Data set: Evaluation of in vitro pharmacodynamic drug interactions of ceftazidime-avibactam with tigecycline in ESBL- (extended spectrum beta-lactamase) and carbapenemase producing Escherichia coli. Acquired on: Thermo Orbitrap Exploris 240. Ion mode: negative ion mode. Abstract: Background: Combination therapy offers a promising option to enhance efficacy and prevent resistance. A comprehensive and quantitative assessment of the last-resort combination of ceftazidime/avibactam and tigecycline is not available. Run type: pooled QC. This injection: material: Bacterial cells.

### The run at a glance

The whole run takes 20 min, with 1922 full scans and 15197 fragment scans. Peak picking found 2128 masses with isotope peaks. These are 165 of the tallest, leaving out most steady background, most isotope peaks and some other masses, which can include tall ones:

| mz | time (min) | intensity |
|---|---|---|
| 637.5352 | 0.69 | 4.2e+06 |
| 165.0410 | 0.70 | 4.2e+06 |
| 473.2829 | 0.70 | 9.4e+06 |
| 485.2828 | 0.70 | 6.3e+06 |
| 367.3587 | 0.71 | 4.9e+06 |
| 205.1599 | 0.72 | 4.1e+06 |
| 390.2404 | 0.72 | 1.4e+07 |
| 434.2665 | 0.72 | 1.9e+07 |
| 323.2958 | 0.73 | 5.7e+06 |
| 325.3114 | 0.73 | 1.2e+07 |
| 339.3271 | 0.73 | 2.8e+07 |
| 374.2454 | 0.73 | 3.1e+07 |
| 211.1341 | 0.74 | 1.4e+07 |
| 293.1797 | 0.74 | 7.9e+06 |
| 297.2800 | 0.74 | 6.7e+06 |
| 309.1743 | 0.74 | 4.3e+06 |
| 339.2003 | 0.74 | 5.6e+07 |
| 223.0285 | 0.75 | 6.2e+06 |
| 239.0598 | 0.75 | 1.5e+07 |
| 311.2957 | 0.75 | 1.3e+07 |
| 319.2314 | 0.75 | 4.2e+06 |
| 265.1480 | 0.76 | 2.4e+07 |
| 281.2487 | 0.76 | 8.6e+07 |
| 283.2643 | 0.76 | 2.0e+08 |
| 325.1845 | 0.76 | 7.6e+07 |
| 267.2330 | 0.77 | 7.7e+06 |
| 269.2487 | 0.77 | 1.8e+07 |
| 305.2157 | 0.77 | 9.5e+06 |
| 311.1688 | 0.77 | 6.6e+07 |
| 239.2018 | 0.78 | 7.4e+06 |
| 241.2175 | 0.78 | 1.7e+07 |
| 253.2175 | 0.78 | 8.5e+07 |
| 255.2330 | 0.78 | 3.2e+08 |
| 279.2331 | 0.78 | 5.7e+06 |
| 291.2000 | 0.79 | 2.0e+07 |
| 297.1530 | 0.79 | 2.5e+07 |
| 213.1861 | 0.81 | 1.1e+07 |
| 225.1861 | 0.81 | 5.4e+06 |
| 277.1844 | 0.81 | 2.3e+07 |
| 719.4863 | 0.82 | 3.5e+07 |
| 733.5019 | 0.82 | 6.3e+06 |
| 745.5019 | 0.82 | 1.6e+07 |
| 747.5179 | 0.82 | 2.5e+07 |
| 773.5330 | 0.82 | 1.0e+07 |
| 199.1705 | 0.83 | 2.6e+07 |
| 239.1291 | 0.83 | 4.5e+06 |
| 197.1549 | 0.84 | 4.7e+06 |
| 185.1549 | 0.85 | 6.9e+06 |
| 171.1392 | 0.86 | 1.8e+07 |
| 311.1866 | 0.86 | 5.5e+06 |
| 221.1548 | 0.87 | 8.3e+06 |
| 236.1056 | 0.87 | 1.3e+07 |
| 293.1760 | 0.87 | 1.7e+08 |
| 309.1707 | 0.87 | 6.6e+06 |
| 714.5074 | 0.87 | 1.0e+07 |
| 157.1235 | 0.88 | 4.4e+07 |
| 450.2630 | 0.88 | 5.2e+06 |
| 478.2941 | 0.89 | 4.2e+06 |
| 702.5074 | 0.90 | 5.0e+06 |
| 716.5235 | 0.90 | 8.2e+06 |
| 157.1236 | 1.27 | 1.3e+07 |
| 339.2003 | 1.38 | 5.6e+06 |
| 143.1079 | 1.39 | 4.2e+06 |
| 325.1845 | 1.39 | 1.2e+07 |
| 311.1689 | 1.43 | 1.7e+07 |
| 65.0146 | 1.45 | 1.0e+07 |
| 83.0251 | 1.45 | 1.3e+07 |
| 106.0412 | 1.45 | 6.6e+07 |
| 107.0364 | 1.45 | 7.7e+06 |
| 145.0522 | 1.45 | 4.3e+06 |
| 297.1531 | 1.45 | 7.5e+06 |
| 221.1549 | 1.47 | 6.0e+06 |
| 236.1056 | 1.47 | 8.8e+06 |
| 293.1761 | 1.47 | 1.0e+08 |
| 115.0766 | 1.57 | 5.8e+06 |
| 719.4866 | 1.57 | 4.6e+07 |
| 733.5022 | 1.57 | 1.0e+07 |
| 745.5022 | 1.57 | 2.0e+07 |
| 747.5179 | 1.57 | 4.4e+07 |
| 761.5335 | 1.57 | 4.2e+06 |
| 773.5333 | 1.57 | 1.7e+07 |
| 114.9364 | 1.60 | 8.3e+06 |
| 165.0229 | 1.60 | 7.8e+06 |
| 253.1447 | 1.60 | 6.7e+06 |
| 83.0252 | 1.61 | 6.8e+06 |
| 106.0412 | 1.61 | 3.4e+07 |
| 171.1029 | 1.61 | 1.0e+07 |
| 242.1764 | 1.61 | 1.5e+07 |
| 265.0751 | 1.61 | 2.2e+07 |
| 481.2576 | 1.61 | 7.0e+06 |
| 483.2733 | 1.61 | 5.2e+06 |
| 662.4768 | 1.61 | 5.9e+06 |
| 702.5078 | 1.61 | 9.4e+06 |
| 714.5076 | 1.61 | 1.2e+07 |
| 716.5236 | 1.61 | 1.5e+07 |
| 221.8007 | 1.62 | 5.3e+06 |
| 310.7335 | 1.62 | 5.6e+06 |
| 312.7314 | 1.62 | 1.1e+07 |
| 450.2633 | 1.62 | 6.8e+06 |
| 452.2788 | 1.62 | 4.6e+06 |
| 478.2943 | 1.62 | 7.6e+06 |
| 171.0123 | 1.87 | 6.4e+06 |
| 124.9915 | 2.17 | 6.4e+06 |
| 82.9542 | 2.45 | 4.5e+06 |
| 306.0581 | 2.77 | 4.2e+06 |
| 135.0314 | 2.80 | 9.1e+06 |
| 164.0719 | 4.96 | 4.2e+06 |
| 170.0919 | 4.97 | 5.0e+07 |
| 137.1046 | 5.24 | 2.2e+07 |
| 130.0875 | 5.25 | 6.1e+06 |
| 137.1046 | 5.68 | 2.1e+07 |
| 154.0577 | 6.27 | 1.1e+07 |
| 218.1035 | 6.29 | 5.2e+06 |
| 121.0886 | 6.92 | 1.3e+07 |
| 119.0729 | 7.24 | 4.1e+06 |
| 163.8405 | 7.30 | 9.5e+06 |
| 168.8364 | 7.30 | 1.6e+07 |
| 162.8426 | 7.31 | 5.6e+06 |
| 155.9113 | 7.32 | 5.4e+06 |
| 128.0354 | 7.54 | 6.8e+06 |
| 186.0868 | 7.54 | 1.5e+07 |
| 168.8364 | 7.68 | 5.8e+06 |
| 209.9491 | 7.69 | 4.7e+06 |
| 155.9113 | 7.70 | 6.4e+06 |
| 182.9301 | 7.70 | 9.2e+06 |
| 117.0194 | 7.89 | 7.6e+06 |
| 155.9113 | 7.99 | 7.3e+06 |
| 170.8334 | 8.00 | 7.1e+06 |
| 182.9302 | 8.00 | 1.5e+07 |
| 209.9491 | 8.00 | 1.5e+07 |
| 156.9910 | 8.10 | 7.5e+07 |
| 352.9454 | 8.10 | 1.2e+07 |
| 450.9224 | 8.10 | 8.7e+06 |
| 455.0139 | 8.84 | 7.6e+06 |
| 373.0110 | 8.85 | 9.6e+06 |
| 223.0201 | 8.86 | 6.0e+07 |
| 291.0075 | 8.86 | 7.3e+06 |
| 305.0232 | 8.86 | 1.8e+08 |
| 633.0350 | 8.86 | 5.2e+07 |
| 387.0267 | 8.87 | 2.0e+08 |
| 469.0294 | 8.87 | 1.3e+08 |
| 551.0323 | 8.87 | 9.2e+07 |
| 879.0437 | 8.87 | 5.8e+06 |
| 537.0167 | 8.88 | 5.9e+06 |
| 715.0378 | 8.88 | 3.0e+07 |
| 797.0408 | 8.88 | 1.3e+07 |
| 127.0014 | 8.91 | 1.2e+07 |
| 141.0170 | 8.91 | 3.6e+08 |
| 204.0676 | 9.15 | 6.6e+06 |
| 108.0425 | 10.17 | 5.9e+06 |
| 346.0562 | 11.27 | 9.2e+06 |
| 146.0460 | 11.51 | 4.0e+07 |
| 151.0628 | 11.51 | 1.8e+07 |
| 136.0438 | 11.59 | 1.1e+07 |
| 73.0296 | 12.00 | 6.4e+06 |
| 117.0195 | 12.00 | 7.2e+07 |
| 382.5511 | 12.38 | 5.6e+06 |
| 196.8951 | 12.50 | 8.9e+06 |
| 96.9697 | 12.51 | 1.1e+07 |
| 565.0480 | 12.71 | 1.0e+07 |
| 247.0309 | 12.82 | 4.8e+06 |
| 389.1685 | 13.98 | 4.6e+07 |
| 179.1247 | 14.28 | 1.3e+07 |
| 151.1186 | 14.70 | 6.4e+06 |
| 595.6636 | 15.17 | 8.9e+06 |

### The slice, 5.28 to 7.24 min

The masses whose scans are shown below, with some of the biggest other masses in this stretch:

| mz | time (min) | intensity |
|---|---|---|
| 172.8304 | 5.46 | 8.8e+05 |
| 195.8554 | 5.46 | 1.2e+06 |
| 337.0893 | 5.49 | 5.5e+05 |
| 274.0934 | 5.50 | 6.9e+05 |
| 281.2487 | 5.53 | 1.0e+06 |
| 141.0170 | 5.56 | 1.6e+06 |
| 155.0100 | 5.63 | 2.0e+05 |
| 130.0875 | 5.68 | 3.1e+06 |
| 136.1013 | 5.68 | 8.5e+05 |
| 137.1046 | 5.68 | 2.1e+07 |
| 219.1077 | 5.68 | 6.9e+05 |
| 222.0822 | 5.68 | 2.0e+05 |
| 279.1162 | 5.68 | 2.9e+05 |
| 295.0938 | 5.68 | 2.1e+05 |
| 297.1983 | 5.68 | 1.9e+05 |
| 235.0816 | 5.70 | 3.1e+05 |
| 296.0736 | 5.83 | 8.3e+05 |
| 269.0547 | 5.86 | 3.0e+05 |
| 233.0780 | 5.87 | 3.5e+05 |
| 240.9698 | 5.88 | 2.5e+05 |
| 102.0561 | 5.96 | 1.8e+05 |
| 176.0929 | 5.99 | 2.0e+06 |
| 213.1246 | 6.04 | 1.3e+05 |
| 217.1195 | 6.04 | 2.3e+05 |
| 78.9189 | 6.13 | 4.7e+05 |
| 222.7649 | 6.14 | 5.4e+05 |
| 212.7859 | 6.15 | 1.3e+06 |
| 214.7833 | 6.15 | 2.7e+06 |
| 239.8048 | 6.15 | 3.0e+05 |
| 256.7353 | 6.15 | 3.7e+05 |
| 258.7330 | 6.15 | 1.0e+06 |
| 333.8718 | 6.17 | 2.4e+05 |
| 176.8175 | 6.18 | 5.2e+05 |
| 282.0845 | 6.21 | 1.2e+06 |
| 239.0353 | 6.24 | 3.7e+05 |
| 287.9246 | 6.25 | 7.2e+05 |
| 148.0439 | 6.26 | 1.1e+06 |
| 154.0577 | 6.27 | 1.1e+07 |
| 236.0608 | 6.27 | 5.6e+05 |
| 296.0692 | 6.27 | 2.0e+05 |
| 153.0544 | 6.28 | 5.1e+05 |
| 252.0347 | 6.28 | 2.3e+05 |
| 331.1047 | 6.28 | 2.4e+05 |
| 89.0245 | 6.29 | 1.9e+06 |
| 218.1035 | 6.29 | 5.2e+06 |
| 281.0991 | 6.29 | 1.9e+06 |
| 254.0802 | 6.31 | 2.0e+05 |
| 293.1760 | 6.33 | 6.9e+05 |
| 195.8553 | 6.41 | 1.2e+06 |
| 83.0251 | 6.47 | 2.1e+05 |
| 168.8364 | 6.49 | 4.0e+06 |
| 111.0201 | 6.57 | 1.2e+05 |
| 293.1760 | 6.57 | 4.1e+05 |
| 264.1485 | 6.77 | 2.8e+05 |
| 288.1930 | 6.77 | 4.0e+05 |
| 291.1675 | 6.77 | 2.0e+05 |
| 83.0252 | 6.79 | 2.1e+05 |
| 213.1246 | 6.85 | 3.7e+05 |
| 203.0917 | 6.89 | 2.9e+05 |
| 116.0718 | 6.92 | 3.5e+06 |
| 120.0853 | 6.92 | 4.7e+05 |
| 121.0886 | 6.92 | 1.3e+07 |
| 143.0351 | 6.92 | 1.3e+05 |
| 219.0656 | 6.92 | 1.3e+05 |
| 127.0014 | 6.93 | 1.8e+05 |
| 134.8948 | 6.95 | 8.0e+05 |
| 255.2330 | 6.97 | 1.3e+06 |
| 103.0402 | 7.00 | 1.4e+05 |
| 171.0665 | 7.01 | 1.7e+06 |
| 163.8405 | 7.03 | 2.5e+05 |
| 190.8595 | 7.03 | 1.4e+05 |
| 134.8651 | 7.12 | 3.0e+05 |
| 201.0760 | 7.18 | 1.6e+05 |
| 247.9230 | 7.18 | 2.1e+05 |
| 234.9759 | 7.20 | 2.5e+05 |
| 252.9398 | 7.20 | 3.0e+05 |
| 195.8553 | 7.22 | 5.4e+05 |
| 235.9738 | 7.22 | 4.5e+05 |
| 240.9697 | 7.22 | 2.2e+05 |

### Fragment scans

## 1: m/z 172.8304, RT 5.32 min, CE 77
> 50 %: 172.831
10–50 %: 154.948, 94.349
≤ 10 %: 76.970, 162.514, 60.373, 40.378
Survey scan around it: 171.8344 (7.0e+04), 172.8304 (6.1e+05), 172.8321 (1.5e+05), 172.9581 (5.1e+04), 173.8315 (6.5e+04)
Likely inorganic or metal-containing ion. A better scan would help confirm this.

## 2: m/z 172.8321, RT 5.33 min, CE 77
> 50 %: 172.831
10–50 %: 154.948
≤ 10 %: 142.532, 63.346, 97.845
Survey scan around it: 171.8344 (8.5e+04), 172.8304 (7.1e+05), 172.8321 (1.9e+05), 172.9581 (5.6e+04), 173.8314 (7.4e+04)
Likely inorganic or metal-containing ion. A better scan would help confirm this.

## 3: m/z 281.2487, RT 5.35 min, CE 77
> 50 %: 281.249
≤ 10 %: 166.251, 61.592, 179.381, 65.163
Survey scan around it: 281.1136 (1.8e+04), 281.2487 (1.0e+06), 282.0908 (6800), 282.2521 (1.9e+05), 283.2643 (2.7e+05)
Composition C18H33O2-; not identified further. A better scan would help confirm this.

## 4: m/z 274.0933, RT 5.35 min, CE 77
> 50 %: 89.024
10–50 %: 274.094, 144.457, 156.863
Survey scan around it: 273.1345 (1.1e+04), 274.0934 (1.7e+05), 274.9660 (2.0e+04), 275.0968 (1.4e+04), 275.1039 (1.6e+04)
C11H16NO7-; most likely C11H17NO7 as [M-H]-. No structure assigned. A better scan would help confirm this.
Annotated peaks: 274.094 = C11H16NO7- (precursor); 89.024 = C3H5O3- (loss of C8H11NO4)
Structure candidates for C11H17NO7 [M-H]-, most likely first: CC(O)=NC1C2OCC(O2)C(O)C1OC(C)C(=O)O: 37%; CC(=O)NC1C2COC(O2)C(O)C1OC(C)C(=O)O: 9%; not listed: 54%

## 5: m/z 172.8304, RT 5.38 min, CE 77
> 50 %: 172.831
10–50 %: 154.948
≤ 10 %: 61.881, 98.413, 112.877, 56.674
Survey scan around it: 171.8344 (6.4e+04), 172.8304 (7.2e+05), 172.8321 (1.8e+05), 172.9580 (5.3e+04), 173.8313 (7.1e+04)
Likely inorganic or metal-containing ion. A better scan would help confirm this.

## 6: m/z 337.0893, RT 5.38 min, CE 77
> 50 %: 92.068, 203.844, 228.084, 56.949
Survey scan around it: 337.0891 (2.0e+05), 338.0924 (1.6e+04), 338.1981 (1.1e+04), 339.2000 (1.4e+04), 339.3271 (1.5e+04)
Appears at about the same time as scan 4, and the two masses fit one molecule, C11H17NO7, as [M-H]- there and [M+NO3]- here. The ion is then C11H17N2O10-.

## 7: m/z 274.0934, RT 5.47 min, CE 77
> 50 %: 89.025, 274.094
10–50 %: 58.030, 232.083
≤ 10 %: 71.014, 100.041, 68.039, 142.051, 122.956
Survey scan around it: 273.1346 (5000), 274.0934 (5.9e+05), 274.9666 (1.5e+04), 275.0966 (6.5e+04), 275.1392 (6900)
C11H16NO7-; most likely C11H17NO7 as [M-H]-. No structure assigned.
Annotated peaks: 274.094 = C11H16NO7- (precursor); 232.083 = C9H14NO6- (loss of C2H2O); 142.051 = C6H8NO3- (loss of C5H8O4); 100.041 = C4H6NO2- (loss of C7H10O5); 89.025 = C3H5O3- (loss of C8H11NO4); 71.014 = C3H3O2-; 58.030 = C2H4NO-
Structure candidates for C11H17NO7 [M-H]-, most likely first: CC(O)=NC1C2OCC(O2)C(O)C1OC(C)C(=O)O: 43%; CC(=O)NC1C2COC(O2)C(O)C1OC(C)C(=O)O: 6%; not listed: 51%

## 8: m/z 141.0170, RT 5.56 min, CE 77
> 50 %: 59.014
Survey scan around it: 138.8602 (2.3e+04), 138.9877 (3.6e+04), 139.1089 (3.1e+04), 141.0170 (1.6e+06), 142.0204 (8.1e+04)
Composition C4H6NaO4-; not identified further. This ion alone may not settle the call.
Annotated peaks: 59.014 = C2H3O2- (loss of C2H3NaO2)

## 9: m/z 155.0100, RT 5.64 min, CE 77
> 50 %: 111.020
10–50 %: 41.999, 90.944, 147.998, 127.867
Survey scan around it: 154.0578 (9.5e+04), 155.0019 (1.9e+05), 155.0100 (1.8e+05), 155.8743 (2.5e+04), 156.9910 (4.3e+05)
C5H3N2O4-; most likely C5H4N2O4 as [M-H]-. No structure assigned.
Annotated peaks: 111.020 = C4H3N2O2- (loss of CO2); 41.999 = CNO- (loss of C4H3NO3)
Structure candidates for C5H4N2O4 [M-H]-, most likely first: Orotic acid, O=C(O)c1cc(O)nc(O)n1: 16%; 2,4-dihydroxypyrimidine-5-carboxylic acid, O=C(O)c1c[nH]c(=O)[nH]c1=O: 3%; 1H-pyrazole-3,5-dicarboxylic acid, O=C(O)c1cc(C(=O)O)[nH]n1: 3%; not listed: 78%

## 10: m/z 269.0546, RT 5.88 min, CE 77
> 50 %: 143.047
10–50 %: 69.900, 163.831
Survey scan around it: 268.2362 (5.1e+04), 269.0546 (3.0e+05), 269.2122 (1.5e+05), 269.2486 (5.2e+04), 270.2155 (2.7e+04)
Composition C8H14ClN2O6-; not identified further. This ion alone may not settle the call.
Annotated peaks: 143.047 = C5H7N2O3- (loss of C3H7ClO3)

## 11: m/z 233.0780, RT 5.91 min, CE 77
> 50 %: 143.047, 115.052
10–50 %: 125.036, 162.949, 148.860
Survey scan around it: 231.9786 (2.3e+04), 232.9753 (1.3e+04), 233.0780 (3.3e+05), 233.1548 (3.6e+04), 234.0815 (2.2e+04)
Elutes with scan 10, and together they fit one molecule, C8H14N2O6, as [M+Cl]- there and [M-H]- here. That would make the ion C8H13N2O6-.
Annotated peaks: 143.047 = C5H7N2O3- (loss of C3H6O3); 125.036 = C5H5N2O2- (loss of C3H8O4); 115.052 = C4H7N2O2- (loss of C4H6O4)

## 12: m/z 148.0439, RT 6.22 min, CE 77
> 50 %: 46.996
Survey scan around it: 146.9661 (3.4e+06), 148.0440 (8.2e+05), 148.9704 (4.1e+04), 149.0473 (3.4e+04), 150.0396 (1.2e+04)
C5H11NO2S, seen as [M-H]-; assigned to Methionine, CSCCC(N)C(=O)O.
Annotated peaks: 46.996 = CH3S- (loss of C4H7NO2)
Structure candidates for C5H11NO2S [M-H]-, most likely first: Methionine, CSCCC(N)C(=O)O: 90%; not listed: 10%

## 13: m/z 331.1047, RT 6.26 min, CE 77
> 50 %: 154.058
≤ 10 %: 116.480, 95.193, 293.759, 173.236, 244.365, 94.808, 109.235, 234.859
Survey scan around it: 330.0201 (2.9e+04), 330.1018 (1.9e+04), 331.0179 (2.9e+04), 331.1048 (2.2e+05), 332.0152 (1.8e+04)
Tentative composition C15H15N4O5-.

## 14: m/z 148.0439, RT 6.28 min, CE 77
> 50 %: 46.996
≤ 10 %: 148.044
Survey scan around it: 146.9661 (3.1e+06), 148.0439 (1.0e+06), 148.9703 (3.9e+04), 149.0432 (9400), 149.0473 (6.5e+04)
C5H11NO2S, seen as [M-H]-; assigned to Methionine, CSCCC(N)C(=O)O.
Annotated peaks: 148.044 = C5H10NO2S- (precursor); 46.996 = CH3S- (loss of C4H7NO2)
Structure candidates for C5H11NO2S [M-H]-, most likely first: Methionine, CSCCC(N)C(=O)O: 90%; not listed: 10%

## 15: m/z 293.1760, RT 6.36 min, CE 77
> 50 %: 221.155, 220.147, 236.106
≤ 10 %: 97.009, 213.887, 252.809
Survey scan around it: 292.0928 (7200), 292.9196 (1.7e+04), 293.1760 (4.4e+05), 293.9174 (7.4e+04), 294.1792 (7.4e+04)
Precursor ion composition C17H25O4-; no structure assigned.
Annotated peaks: 236.106 = C13H16O4-•; 221.155 = C14H21O2- (loss of C3H4O2); 220.147 = C14H20O2-•

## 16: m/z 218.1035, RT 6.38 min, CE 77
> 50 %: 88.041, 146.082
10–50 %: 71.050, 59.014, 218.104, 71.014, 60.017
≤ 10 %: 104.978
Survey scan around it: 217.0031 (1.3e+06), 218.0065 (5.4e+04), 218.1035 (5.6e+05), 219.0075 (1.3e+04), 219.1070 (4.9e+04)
Neutral formula C9H17NO5 ([M-H]-); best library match pantothenic acid, SMILES O=C(O)CCNC(=O)C(O)C(C)(C)CO.
Annotated peaks: 218.104 = C9H16NO5- (precursor); 146.082 = C6H12NO3- (loss of C3H4O2); 88.041 = C3H6NO2- (loss of C6H10O3); 71.050 = C4H7O- (loss of C5H9NO4); 71.014 = C3H3O2- (loss of C6H13NO3); 59.014 = C2H3O2- acetate or sugar cross-ring ion

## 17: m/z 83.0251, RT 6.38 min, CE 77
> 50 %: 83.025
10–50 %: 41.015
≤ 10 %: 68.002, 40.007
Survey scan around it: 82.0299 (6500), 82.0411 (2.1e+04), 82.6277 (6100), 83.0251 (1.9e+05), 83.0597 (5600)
C3H3N2O-; most likely C3H4N2O as [M-H]-. No structure assigned.
Annotated peaks: 83.025 = C3H3N2O- (precursor); 68.002 = C2N2O-•
Structure candidates for C3H4N2O [M-H]-, most likely first: N-cyanoacetamide, CC(=O)NC#N: 43%; not listed: 57%

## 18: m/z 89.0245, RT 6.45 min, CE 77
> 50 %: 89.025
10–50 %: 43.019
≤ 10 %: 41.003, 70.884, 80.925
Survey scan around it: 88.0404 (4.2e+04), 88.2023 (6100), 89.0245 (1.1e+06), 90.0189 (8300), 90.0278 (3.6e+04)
Composition C3H5O3-; not identified further.
Annotated peaks: 89.025 = C3H5O3- (precursor); 43.019 = C2H3O- (loss of CH2O2); 41.003 = C2HO- (loss of CH4O2)

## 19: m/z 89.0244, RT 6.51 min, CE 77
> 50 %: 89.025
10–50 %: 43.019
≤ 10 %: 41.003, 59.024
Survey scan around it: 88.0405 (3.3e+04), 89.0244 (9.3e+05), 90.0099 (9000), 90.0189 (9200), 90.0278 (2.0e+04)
Composition C3H5O3-; not identified further.
Annotated peaks: 89.025 = C3H5O3- (precursor); 43.019 = C2H3O- (loss of CH2O2); 41.003 = C2HO- (loss of CH4O2)

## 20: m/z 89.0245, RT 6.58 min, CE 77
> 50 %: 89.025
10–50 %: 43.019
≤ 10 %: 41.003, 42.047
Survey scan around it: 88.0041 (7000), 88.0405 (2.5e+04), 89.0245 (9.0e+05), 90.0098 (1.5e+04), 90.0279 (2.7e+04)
Composition C3H5O3-; not identified further.
Annotated peaks: 89.025 = C3H5O3- (precursor); 43.019 = C2H3O- (loss of CH2O2); 41.003 = C2HO- (loss of CH4O2)

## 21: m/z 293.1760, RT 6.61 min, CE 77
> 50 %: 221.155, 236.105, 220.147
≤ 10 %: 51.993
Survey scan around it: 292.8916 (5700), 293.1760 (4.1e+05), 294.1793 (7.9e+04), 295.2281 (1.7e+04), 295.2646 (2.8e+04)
C17H25O4-; most likely C17H26O4 as [M-H]-. No structure assigned.
Annotated peaks: 236.105 = C13H16O4-•; 221.155 = C14H21O2- (loss of C3H4O2); 220.147 = C14H20O2-•
Structure candidates for C17H26O4 [M-H]-, most likely first: CC(C)(C)C1=CC(O)(CCC(=O)O)C=C(C(C)(C)C)C1=O: 36%; CCOC(=O)C1=CC(O)(C(C)(C)C)C(=O)C(C(C)(C)C)=C1: 4%; (3,5-ditert-butyl-4-hydroxyphenyl) 3-hydroxypropanoate, CC(C)(C)c1cc(OC(=O)CCO)cc(C(C)(C)C)c1O: 4%; not listed: 56%

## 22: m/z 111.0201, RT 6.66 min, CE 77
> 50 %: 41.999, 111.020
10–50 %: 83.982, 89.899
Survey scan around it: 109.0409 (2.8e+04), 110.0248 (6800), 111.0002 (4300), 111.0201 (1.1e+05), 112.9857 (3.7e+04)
Composition C4H3N2O2-; not identified further.
Annotated peaks: 111.020 = C4H3N2O2- (precursor); 41.999 = CNO- (loss of C3H3NO)

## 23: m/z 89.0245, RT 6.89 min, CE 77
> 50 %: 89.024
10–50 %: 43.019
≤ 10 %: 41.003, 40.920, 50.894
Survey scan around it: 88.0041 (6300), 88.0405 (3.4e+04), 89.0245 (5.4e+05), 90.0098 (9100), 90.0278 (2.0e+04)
Composition C3H5O3-; not identified further.
Annotated peaks: 89.024 = C3H5O3- (precursor); 43.019 = C2H3O- (loss of CH2O2); 41.003 = C2HO- (loss of CH4O2)

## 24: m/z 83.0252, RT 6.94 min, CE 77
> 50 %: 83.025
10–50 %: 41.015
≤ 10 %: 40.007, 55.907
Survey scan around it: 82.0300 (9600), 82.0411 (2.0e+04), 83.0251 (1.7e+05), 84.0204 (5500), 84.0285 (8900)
C3H3N2O-; most likely C3H4N2O as [M-H]-. No structure assigned.
Structure candidates for C3H4N2O [M-H]-, most likely first: N-cyanoacetamide, CC(=O)NC#N: 11%; not listed: 89%

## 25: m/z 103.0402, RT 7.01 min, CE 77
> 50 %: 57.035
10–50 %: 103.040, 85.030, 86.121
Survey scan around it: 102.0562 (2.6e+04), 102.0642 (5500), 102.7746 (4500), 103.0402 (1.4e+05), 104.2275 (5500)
Composition C4H7O3-; not identified further.
Annotated peaks: 103.040 = C4H7O3- (precursor); 85.030 = C4H5O2- (loss of H2O); 57.035 = C3H5O- (loss of CH2O2)

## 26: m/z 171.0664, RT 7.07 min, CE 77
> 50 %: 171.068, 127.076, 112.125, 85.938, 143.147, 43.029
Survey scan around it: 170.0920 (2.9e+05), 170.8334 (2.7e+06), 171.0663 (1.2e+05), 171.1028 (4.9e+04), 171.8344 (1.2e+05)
C8H11O4-; most likely C8H12O4 as [M-H]-. No structure assigned. The spectrum may be mixed.

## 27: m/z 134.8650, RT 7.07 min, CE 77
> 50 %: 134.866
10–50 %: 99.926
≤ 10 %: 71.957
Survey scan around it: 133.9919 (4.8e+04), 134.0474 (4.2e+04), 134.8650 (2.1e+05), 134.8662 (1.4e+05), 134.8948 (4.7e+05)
Likely inorganic or metal-containing ion. A better scan would help confirm this. The spectrum may be mixed.

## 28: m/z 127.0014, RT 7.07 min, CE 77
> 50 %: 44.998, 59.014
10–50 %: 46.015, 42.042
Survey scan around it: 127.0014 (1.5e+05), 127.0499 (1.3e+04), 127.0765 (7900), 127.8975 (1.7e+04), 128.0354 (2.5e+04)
Likely salt cluster ion: C3H4O4Na-. A better scan would help confirm this.

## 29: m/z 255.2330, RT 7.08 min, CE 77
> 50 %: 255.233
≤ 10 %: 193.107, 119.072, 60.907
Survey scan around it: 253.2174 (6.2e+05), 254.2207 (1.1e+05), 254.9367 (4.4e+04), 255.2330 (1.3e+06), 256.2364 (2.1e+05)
Composition C16H31O2-; not identified further.

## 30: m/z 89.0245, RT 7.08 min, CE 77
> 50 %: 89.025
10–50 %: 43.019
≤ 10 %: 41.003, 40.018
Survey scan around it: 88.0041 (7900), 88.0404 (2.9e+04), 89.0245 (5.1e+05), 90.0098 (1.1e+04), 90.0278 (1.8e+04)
Composition C3H5O3-; not identified further.
Annotated peaks: 89.025 = C3H5O3- (precursor); 43.019 = C2H3O- (loss of CH2O2); 41.003 = C2HO- (loss of CH4O2)

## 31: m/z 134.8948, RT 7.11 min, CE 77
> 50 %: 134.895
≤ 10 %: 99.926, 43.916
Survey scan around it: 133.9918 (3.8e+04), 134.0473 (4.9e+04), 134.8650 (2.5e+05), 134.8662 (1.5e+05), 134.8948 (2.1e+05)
Likely inorganic or metal-containing ion. A better scan would help confirm this. The spectrum may be mixed.

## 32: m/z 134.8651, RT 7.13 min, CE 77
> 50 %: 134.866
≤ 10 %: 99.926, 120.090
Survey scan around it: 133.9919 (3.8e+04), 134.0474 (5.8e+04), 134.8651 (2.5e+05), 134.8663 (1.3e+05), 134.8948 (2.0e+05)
Likely inorganic or metal-containing ion. A better scan would help confirm this. The spectrum may be mixed.

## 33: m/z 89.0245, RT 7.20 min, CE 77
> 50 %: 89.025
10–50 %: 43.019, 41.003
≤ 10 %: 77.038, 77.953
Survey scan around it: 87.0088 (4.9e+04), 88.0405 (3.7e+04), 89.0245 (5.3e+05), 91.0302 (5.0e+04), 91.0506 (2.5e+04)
Composition C3H5O3-; not identified further.
Annotated peaks: 89.025 = C3H5O3- (precursor); 43.019 = C2H3O- (loss of CH2O2); 41.003 = C2HO- (loss of CH4O2)

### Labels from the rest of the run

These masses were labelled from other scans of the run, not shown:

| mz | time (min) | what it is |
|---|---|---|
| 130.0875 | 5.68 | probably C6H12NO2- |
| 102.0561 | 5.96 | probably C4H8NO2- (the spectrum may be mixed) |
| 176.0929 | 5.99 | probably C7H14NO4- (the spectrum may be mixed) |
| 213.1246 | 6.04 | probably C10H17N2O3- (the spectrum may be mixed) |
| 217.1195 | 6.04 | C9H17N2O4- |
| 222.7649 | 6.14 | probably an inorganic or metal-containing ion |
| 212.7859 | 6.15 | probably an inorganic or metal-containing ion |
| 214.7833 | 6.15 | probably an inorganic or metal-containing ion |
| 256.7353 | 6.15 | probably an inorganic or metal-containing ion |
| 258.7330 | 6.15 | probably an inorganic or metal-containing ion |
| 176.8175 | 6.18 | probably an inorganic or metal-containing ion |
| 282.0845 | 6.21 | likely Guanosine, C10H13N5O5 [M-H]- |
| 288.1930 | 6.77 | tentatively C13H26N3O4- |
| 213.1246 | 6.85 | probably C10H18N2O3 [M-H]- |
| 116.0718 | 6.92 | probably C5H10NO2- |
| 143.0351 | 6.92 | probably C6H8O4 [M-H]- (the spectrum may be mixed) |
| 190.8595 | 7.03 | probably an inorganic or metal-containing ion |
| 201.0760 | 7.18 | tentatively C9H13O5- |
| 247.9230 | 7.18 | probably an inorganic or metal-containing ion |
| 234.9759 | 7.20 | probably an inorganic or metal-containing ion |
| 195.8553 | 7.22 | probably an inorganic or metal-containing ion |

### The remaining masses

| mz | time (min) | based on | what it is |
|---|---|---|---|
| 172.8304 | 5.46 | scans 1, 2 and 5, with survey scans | probably an isotope peak of 170.8334 |
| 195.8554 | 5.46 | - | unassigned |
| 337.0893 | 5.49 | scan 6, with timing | probably [M+NO3]- of the molecule that gives 274.0934 (C11H17NO7) |
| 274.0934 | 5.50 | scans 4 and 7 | probably C11H17NO7 [M-H]- |
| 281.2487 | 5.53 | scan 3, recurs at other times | probably C18H33O2- (perhaps background, or a peak's tail) |
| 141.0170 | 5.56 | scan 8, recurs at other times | probably C4H6NaO4- (perhaps background, or a peak's tail) |
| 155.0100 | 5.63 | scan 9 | probably C5H4N2O4 [M-H]- |
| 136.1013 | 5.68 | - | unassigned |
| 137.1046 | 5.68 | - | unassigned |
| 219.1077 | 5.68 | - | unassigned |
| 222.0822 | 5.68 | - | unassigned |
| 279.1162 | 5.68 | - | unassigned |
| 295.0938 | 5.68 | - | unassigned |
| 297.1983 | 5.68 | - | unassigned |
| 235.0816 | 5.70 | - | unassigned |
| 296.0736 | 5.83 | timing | probably [M+NO3]- of the molecule that gives 269.0547 (C8H14N2O6) |
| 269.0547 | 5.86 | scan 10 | probably C8H14ClN2O6-, which with 233.0780 and 296.0736 fits [M+Cl]- of C8H14N2O6 |
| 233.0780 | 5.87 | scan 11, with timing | probably [M-H]- of the molecule that gives 269.0547 (C8H14N2O6) |
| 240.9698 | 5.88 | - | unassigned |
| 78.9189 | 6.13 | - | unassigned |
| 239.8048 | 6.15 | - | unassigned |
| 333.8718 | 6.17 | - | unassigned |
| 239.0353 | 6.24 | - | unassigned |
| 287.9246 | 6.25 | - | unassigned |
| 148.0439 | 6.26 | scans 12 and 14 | Methionine, C5H11NO2S [M-H]- |
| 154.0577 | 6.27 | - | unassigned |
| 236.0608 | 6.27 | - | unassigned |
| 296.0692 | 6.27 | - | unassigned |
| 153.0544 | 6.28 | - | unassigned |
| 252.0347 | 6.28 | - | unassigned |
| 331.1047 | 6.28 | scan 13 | tentatively C15H15N4O5- |
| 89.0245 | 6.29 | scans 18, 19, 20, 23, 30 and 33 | C3H5O3- |
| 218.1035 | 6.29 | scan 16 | putatively pantothenic acid, C9H17NO5 [M-H]- |
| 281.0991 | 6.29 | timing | probably [M+NO3]- of the molecule that gives 218.1035 (putatively pantothenic acid) |
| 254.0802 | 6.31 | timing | probably [M+Cl]- of the molecule that gives 218.1035 (putatively pantothenic acid) |
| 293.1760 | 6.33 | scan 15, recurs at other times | C17H25O4- (perhaps background, or a peak's tail) |
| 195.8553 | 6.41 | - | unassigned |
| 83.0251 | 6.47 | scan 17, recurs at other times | probably C3H4N2O [M-H]- (perhaps background, or a peak's tail) |
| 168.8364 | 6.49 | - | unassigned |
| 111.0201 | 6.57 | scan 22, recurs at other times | C4H3N2O2- (perhaps background, or a peak's tail) |
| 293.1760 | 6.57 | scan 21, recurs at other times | probably C17H26O4 [M-H]- (perhaps background, or a peak's tail) |
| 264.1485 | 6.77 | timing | probably [M+Cl]- of the molecule that gives 288.1930 (tentatively C11H23N3O2) |
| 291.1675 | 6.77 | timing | probably [M+NO3]- of the molecule that gives 288.1930 (tentatively C11H23N3O2) |
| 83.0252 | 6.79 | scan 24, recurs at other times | probably C3H4N2O [M-H]- (perhaps background, or a peak's tail) |
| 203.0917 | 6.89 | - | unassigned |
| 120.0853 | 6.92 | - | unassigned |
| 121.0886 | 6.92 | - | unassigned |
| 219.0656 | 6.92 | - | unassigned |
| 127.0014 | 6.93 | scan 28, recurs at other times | probably a salt cluster ion (perhaps background, or a peak's tail) |
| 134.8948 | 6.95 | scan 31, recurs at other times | probably an inorganic or metal-containing ion (perhaps background, or a peak's tail) |
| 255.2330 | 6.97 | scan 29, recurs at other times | probably C16H31O2- (perhaps background, or a peak's tail) |
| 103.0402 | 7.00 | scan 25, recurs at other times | C4H7O3- (perhaps background, or a peak's tail) |
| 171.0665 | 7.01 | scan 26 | probably C8H12O4 [M-H]- (the spectrum may be mixed) |
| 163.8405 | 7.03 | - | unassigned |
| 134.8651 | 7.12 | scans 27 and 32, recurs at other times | probably an inorganic or metal-containing ion (perhaps background, or a peak's tail) |
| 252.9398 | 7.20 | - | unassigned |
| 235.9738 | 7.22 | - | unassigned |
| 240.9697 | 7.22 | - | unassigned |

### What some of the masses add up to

- At 5.50 min, 2 masses probably come from one molecule, C11H17NO7: 274.0934 [M-H]- and 337.0893 [M+NO3]-.
- At 5.86 min, 3 masses probably come from one molecule, C8H14N2O6: 269.0547 [M+Cl]-, 233.0780 [M-H]- and 296.0736 [M+NO3]-.
- At 6.29 min, 3 masses probably come from one molecule, putatively pantothenic acid (C9H17NO5): 218.1035 [M-H]-, 254.0802 [M+Cl]- and 281.0991 [M+NO3]-.
- At 6.77 min, 3 masses probably come from one molecule, C11H23N3O2: 288.1930 [M+CH3COO]-, 264.1485 [M+Cl]- and 291.1675 [M+NO3]-.